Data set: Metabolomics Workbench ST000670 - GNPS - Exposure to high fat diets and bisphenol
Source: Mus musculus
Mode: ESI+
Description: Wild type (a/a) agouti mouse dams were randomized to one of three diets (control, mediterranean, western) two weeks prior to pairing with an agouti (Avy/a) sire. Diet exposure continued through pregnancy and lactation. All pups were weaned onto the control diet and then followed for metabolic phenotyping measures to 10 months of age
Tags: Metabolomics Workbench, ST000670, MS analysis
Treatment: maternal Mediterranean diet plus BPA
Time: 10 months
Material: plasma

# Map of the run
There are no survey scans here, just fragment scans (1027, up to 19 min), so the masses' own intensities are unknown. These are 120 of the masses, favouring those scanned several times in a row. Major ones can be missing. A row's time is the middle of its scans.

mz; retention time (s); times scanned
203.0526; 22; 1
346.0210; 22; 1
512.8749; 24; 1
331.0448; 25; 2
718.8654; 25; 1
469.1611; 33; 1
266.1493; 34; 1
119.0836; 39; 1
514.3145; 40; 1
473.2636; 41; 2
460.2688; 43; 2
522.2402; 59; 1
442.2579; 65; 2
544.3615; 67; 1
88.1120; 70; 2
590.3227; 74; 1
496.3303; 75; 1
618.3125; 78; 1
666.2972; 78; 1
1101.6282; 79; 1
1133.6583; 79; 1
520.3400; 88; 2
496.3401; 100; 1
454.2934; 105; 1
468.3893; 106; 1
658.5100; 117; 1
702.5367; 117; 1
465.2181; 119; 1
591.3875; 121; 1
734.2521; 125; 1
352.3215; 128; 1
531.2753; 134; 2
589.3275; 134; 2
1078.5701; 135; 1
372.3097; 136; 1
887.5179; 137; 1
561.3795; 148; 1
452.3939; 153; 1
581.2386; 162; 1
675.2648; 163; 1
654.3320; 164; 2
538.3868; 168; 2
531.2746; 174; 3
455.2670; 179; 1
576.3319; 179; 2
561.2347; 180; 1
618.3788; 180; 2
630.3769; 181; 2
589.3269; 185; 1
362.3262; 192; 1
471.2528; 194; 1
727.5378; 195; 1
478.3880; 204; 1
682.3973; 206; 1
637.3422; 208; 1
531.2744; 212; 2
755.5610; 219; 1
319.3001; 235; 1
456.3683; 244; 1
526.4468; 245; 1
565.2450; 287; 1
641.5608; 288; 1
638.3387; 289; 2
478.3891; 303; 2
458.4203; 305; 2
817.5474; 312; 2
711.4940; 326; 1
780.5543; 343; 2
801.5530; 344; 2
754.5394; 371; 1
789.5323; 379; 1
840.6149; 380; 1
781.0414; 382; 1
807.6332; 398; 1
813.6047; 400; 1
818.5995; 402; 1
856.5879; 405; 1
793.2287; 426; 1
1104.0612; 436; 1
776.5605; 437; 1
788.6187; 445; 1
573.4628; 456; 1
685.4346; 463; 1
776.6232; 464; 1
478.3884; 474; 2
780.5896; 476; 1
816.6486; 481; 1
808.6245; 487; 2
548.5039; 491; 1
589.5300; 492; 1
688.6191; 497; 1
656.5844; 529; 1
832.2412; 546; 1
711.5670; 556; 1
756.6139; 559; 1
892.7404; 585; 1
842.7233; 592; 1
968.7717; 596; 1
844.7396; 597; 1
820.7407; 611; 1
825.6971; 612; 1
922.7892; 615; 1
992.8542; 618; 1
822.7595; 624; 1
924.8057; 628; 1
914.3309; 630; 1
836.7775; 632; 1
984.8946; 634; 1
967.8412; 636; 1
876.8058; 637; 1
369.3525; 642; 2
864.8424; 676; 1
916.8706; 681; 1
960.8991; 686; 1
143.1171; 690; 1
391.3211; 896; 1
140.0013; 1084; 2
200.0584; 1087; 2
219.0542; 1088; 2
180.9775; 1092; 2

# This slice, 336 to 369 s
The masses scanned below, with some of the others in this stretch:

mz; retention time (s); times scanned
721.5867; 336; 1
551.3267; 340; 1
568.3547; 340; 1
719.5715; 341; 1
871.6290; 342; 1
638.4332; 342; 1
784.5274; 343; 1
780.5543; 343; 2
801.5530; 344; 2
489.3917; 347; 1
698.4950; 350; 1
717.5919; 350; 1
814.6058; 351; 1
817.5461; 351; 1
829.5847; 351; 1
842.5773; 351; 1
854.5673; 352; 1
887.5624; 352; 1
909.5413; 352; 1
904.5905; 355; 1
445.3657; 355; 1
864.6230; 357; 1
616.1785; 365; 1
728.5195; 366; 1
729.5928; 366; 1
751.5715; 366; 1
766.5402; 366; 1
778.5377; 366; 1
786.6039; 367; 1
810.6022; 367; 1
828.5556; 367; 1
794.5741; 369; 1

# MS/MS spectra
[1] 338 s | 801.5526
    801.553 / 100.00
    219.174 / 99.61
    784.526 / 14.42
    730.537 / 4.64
[M+NH4]+ of C48H69N3O6; best candidate, uncertain: Irganox 3114, CC(C)(C)c1cc(Cn2c(=O)n(Cc3cc(C(C)(C)C)c(O)c(C(C)(C)C)c3)c(=O)n(Cc3cc(C(C)(C)C)c(O)c(C(C)(C)C)c3)c2=O)cc(C(C)(C)C)c1O. (p = 0.65). Likely class: Benzene and substituted derivatives.
Possible structures for C48H69N3O6 [M+NH4]+ (probability): 0.65 Irganox 3114, CC(C)(C)c1cc(Cn2c(=O)n(Cc3cc(C(C)(C)C)c(O)c(C(C)(C)C)c3)c(=O)n(Cc3cc(C(C)(C)C)c(O)c(C(C)(C)C)c3)c2=O)cc(C(C)(C)C)c1O; 0.35 none of these
Peaks: 219.174: C15H23O+; 730.537: C47H72NO5+ (CHN3O lost); 784.526: C48H70N3O6+ (NH3 lost); 801.553: C48H73N4O6+ precursor

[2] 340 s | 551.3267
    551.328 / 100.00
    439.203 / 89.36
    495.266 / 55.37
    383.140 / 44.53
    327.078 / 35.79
[M+H]+ of C34H47O4P; best candidate, uncertain: bis(2,4-ditert-butylphenyl) phenyl phosphate, CC(C)(C)c1ccc(OP(=O)(Oc2ccccc2)Oc2ccc(C(C)(C)C)cc2C(C)(C)C)c(C(C)(C)C)c1. (p = 0.55). Likely class: Organic phosphoric acids and derivatives.
Possible structures for C34H47O4P [M+H]+ (probability): 0.55 bis(2,4-ditert-butylphenyl) phenyl phosphate, CC(C)(C)c1ccc(OP(=O)(Oc2ccccc2)Oc2ccc(C(C)(C)C)cc2C(C)(C)C)c(C(C)(C)C)c1; 0.45 none of these
Peaks: 327.078: C18H16O4P+; 383.140: C22H24O4P+; 439.203: C26H32O4P+; 495.266: C30H40O4P+ (C4H8 lost); 551.328: C34H48O4P+ precursor

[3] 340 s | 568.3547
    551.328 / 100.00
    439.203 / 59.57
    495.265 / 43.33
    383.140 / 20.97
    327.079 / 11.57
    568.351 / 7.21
Comes out with scan 2, and together they fit one molecule, C34H47O4P, as [M+H]+ there and [M+NH4]+ here. The ion is then C34H51NO4P+.
Possible structures for C34H47O4P [M+NH4]+ (probability): 0.22 bis(2,4-ditert-butylphenyl) phenyl phosphate, CC(C)(C)c1ccc(OP(=O)(Oc2ccccc2)Oc2ccc(C(C)(C)C)cc2C(C)(C)C)c(C(C)(C)C)c1; 0.12 CC(C)(C)c1ccc(OP(=O)(Oc2ccc(C(C)(C)C)cc2)Oc2ccc(C(C)(C)C)cc2C(C)(C)C)cc1 (in silico); 0.66 none of these
Peaks: 327.079: C18H16O4P+; 383.140: C22H24O4P+; 439.203: C26H32O4P+; 495.265: C30H40O4P+ (C4H11N lost); 551.328: C34H48O4P+ (NH3 lost); 568.351: C34H51NO4P+ precursor

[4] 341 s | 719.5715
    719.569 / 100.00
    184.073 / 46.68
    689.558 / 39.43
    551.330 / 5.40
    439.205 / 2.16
C39H80N2O7P+; most likely C39H79N2O7P as [M+H]+. No structure assigned. (p = 0.83).
Peaks: 184.073: C5H15NO4P+; 689.558: C38H78N2O6P+ (CH2O lost); 719.569: C39H80N2O7P+ precursor

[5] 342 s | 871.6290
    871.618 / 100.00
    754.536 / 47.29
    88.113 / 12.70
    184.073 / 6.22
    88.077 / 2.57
Low-mass fragments fit 88.113 C5H14N+, 88.077 C4H10NO+.

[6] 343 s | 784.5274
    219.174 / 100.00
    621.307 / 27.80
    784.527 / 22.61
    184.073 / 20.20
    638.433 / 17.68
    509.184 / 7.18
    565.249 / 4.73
Elutes with scan 1, and together they fit one molecule, C48H69N3O6, as [M+NH4]+ there and [M+H]+ here. [M+H]+ of C48H69N3O6; best candidate, uncertain: Irganox 3114, CC(C)(C)c1cc(Cn2c(=O)n(Cc3cc(C(C)(C)C)c(O)c(C(C)(C)C)c3)c(=O)n(Cc3cc(C(C)(C)C)c(O)c(C(C)(C)C)c3)c2=O)cc(C(C)(C)C)c1O. This scan alone may not settle the call. (p = 0.56).
Possible structures for C48H69N3O6 [M+H]+ (probability): 0.56 Irganox 3114, CC(C)(C)c1cc(Cn2c(=O)n(Cc3cc(C(C)(C)C)c(O)c(C(C)(C)C)c3)c(=O)n(Cc3cc(C(C)(C)C)c(O)c(C(C)(C)C)c3)c2=O)cc(C(C)(C)C)c1O; 0.44 none of these
Peaks: 219.174: C15H23O+; 784.527: C48H70N3O6+ precursor

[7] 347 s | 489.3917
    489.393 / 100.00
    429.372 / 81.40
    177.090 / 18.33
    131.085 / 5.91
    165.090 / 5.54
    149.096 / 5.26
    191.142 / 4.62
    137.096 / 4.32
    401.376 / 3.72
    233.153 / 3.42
The ion is C31H53O4+. (p = 0.98).
Peaks: 131.085: C10H11+; 137.096: C9H13O+; 149.096: C10H13O+; 165.090: C10H13O2+; 177.090: C11H13O2+; 191.142: C13H19O+; 233.153: C15H21O2+; 401.376: C28H49O+ (C3H4O3 lost); 429.372: C29H49O2+ (C2H4O2 lost); 489.393: C31H53O4+ precursor

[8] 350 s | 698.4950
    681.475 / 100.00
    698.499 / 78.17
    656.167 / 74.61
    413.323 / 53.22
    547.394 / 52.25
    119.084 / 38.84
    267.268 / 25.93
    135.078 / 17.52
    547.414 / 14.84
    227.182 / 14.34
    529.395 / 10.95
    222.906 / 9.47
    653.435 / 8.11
Tentative composition C42H68NO7+. (p = 0.64).
Possible structures for C42H64O7 [M+NH4]+ (probability): 0.22 CCCCCCCCCCCCCCCCCC(=O)OCC(O)C1OC(c2ccc(C)c(C)c2)OC2COC(c3ccc(C)c(C)c3)OC21; 0.78 none of these
Peaks: 119.084: C9H11+; 267.268: C18H35O+; 413.323: C24H45O5+; 547.394: C33H55O6+; 547.414: C37H55O3+; 653.435: C40H61O7+ (C2H7N lost); 681.475: C42H65O7+ (NH3 lost); 698.499: C42H68NO7+ precursor

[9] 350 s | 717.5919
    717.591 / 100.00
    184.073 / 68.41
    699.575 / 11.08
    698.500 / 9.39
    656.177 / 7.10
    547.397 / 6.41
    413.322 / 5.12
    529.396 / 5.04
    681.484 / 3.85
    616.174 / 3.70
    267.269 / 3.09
Lipid: SM 35:1;O2 (C40H81N2O6P, [M+H]+).
Peaks: 184.073: C5H15NO4P+; 267.269: C18H35O+; 699.575: C40H80N2O5P+ (H2O lost); 717.591: C40H82N2O6P+ precursor

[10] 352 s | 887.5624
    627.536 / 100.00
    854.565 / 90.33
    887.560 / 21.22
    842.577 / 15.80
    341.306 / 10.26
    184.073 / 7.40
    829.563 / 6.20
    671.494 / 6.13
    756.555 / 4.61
C47H84O13P+; most likely C47H83O13P as [M+H]+. No structure assigned. (p = 0.71).
Peaks: 341.306: C21H41O3+; 627.536: C41H71O4+; 887.560: C47H84O13P+ precursor

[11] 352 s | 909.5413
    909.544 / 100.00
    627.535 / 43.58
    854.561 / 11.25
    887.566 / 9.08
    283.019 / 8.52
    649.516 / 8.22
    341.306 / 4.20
Comes out with scan 10, and together they fit one molecule, C47H83O13P, as [M+H]+ there and [M+Na]+ here. Probably PI 38:4, C47H83O13P, as [M+Na]+. (p = 0.71).
Peaks: 341.306: C21H41O3+; 909.544: C47H83NaO13P+ precursor

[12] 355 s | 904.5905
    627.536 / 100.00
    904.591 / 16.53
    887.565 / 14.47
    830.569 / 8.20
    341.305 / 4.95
Elutes with scan 11, and together they fit one molecule, C47H83O13P, as [M+Na]+ there and [M+NH4]+ here. Level 3: PI 38:4 | C47H83O13P | [M+NH4]+. Only the total of carbons and double bonds is known.
Peaks: 341.305: C21H41O3+; 627.536: C41H71O4+; 887.565: C47H84O13P+ (NH3 lost); 904.591: C47H87NO13P+ precursor

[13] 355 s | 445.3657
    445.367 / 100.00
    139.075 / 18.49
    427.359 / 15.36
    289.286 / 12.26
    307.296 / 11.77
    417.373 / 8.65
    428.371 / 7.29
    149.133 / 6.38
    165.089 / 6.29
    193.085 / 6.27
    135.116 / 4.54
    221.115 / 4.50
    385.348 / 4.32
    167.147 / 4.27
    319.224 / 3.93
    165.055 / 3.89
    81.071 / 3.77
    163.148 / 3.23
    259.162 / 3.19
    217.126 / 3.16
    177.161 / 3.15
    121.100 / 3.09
The ion is C29H49O3+. (p = 0.98).
Peaks: 81.071: C6H9+; 121.100: C9H13+; 135.116: C10H15+; 139.075: C8H11O2+; 149.133: C11H17+; 163.148: C12H19+; 165.055: C9H9O3+; 193.085: C11H13O3+; 319.224: C20H31O3+; 385.348: C27H45O+ (C2H4O2 lost); 417.373: C28H49O2+ (CO lost); 427.359: C29H47O2+ (H2O lost); 445.367: C29H49O3+ precursor

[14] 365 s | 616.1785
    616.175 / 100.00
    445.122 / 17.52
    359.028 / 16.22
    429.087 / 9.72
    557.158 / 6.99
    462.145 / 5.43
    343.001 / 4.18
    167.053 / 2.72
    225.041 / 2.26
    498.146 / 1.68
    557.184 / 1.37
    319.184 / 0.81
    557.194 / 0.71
Reads as siloxane background ion. (p = 0.95)

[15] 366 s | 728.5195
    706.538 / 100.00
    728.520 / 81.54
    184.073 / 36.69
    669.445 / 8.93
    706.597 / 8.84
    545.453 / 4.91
The ion is C38H76NNaO8P+. This ion alone may not settle the call.

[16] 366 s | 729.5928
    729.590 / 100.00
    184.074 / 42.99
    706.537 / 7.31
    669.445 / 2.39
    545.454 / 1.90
SM 36:2;O2, C41H81N2O6P, [M+H]+; sphingomyelin by its class-specific fragments. Sum composition; the individual chains are not resolved.
Peaks: 184.074: C5H15NO4P+; 729.590: C41H82N2O6P+ precursor

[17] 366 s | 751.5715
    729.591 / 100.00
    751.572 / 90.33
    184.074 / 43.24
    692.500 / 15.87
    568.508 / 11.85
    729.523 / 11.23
Comes out with scan 16, and together they fit one molecule, C41H81N2O6P, as [M+H]+ there and [M+Na]+ here. So this ion is probably C41H81N2NaO6P+.

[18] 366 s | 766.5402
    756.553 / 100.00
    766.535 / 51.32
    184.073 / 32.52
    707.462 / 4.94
Tentative composition C41H78NNaO8P+. Much of the strong signal is not assigned to this ion.

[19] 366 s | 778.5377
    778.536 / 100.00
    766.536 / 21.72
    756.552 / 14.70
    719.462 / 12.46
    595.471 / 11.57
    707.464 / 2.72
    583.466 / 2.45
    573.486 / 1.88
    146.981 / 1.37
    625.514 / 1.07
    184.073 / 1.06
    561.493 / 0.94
A weak lead: PC 34:3, C42H78NO8P, [M+Na]+. (p = 0.56).
Peaks: 146.981: C2H5NaO4P+; 707.464: C38H69NaO8P+ (C4H9N lost); 719.462: C39H69NaO8P+ (C3H9N lost); 778.536: C42H78NNaO8P+ precursor

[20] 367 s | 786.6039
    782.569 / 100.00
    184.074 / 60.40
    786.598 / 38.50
PC 36:2, C44H84NO8P, [M+H]+; phosphatidylcholine by its class-specific fragments. Sum composition; the individual chains are not resolved.
Peaks: 184.074: C5H15NO4P+; 786.598: C44H85NO8P+ precursor

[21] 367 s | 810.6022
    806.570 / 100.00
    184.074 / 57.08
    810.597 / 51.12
phosphatidylcholine; PC 38:4; C46H84NO8P; [M+H]+. Sum composition; the individual chains are not resolved.
Peaks: 184.074: C5H15NO4P+; 810.597: C46H85NO8P+ precursor

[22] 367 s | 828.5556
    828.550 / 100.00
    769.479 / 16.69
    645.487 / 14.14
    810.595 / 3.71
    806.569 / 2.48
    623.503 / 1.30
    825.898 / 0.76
C46H80NNaO8P+; most likely C46H80NO8P as [M+Na]+. No structure assigned. (p = 0.90). Likely class: Glycerophospholipids.
Peaks: 769.479: C43H71NaO8P+ (C3H9N lost); 828.550: C46H80NNaO8P+ precursor

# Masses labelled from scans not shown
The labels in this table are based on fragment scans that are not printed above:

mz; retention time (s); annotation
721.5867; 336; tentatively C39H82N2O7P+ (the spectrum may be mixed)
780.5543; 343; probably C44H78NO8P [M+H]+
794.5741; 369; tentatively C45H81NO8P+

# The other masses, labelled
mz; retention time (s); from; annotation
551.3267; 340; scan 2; tentatively bis(2,4-ditert-butylphenyl) phenyl phosphate, C34H47O4P [M+H]+, usually a lab contaminant
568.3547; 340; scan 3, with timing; probably [M+NH4]+ of the molecule that gives 551.3267 (tentatively bis(2,4-ditert-butylphenyl) phenyl phosphate), usually a lab contaminant
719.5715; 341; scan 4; probably C39H79N2O7P [M+H]+
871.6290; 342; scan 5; no label
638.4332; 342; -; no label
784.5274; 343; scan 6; tentatively Irganox 3114, C48H69N3O6 [M+H]+, usually a lab contaminant
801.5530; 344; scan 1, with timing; probably [M+NH4]+ of the molecule that gives 784.5274 (tentatively Irganox 3114), usually a lab contaminant
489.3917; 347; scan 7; C31H53O4+
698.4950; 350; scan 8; tentatively C42H68NO7+
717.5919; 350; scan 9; SM 35:1;O2, C40H81N2O6P [M+H]+
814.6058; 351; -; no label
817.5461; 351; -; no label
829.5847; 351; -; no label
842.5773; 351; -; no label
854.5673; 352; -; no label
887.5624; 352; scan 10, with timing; probably [M+H]+ of the molecule that gives 904.5905 (PI 38:4)
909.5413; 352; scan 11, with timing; probably [M+Na]+ of the molecule that gives 904.5905 (PI 38:4)
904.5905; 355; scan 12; PI 38:4, C47H83O13P [M+NH4]+
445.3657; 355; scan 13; C29H49O3+
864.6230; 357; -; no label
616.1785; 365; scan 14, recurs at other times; probably a siloxane background ion (perhaps background, or a peak's tail)
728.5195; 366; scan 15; probably C38H76NNaO8P+
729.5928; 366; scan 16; SM 36:2;O2, C41H81N2O6P [M+H]+
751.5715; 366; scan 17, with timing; probably [M+Na]+ of the molecule that gives 729.5928 (SM 36:2;O2)
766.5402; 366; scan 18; tentatively C41H78NNaO8P+ (the spectrum may be mixed)
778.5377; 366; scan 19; tentatively PC 34:3, C42H78NO8P [M+Na]+
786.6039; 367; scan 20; PC 36:2, C44H84NO8P [M+H]+
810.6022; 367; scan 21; PC 38:4, C46H84NO8P [M+H]+
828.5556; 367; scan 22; probably C46H80NO8P [M+Na]+

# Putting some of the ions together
- At 340 s, 2 masses probably come from one molecule, tentatively bis(2,4-ditert-butylphenyl) phenyl phosphate (C34H47O4P), usually a lab contaminant: 551.3267 [M+H]+ and 568.3547 [M+NH4]+.
- At 343 s, 2 masses probably come from one molecule, tentatively Irganox 3114 (C48H69N3O6), usually a lab contaminant: 784.5274 [M+H]+ and 801.5530 [M+NH4]+.
- At 355 s, 3 masses probably come from one molecule, PI 38:4 (C47H83O13P): 904.5905 [M+NH4]+, 887.5624 [M+H]+ and 909.5413 [M+Na]+.
- At 366 s, 2 masses probably come from one molecule, SM 36:2;O2 (C41H81N2O6P): 729.5928 [M+H]+ and 751.5715 [M+Na]+.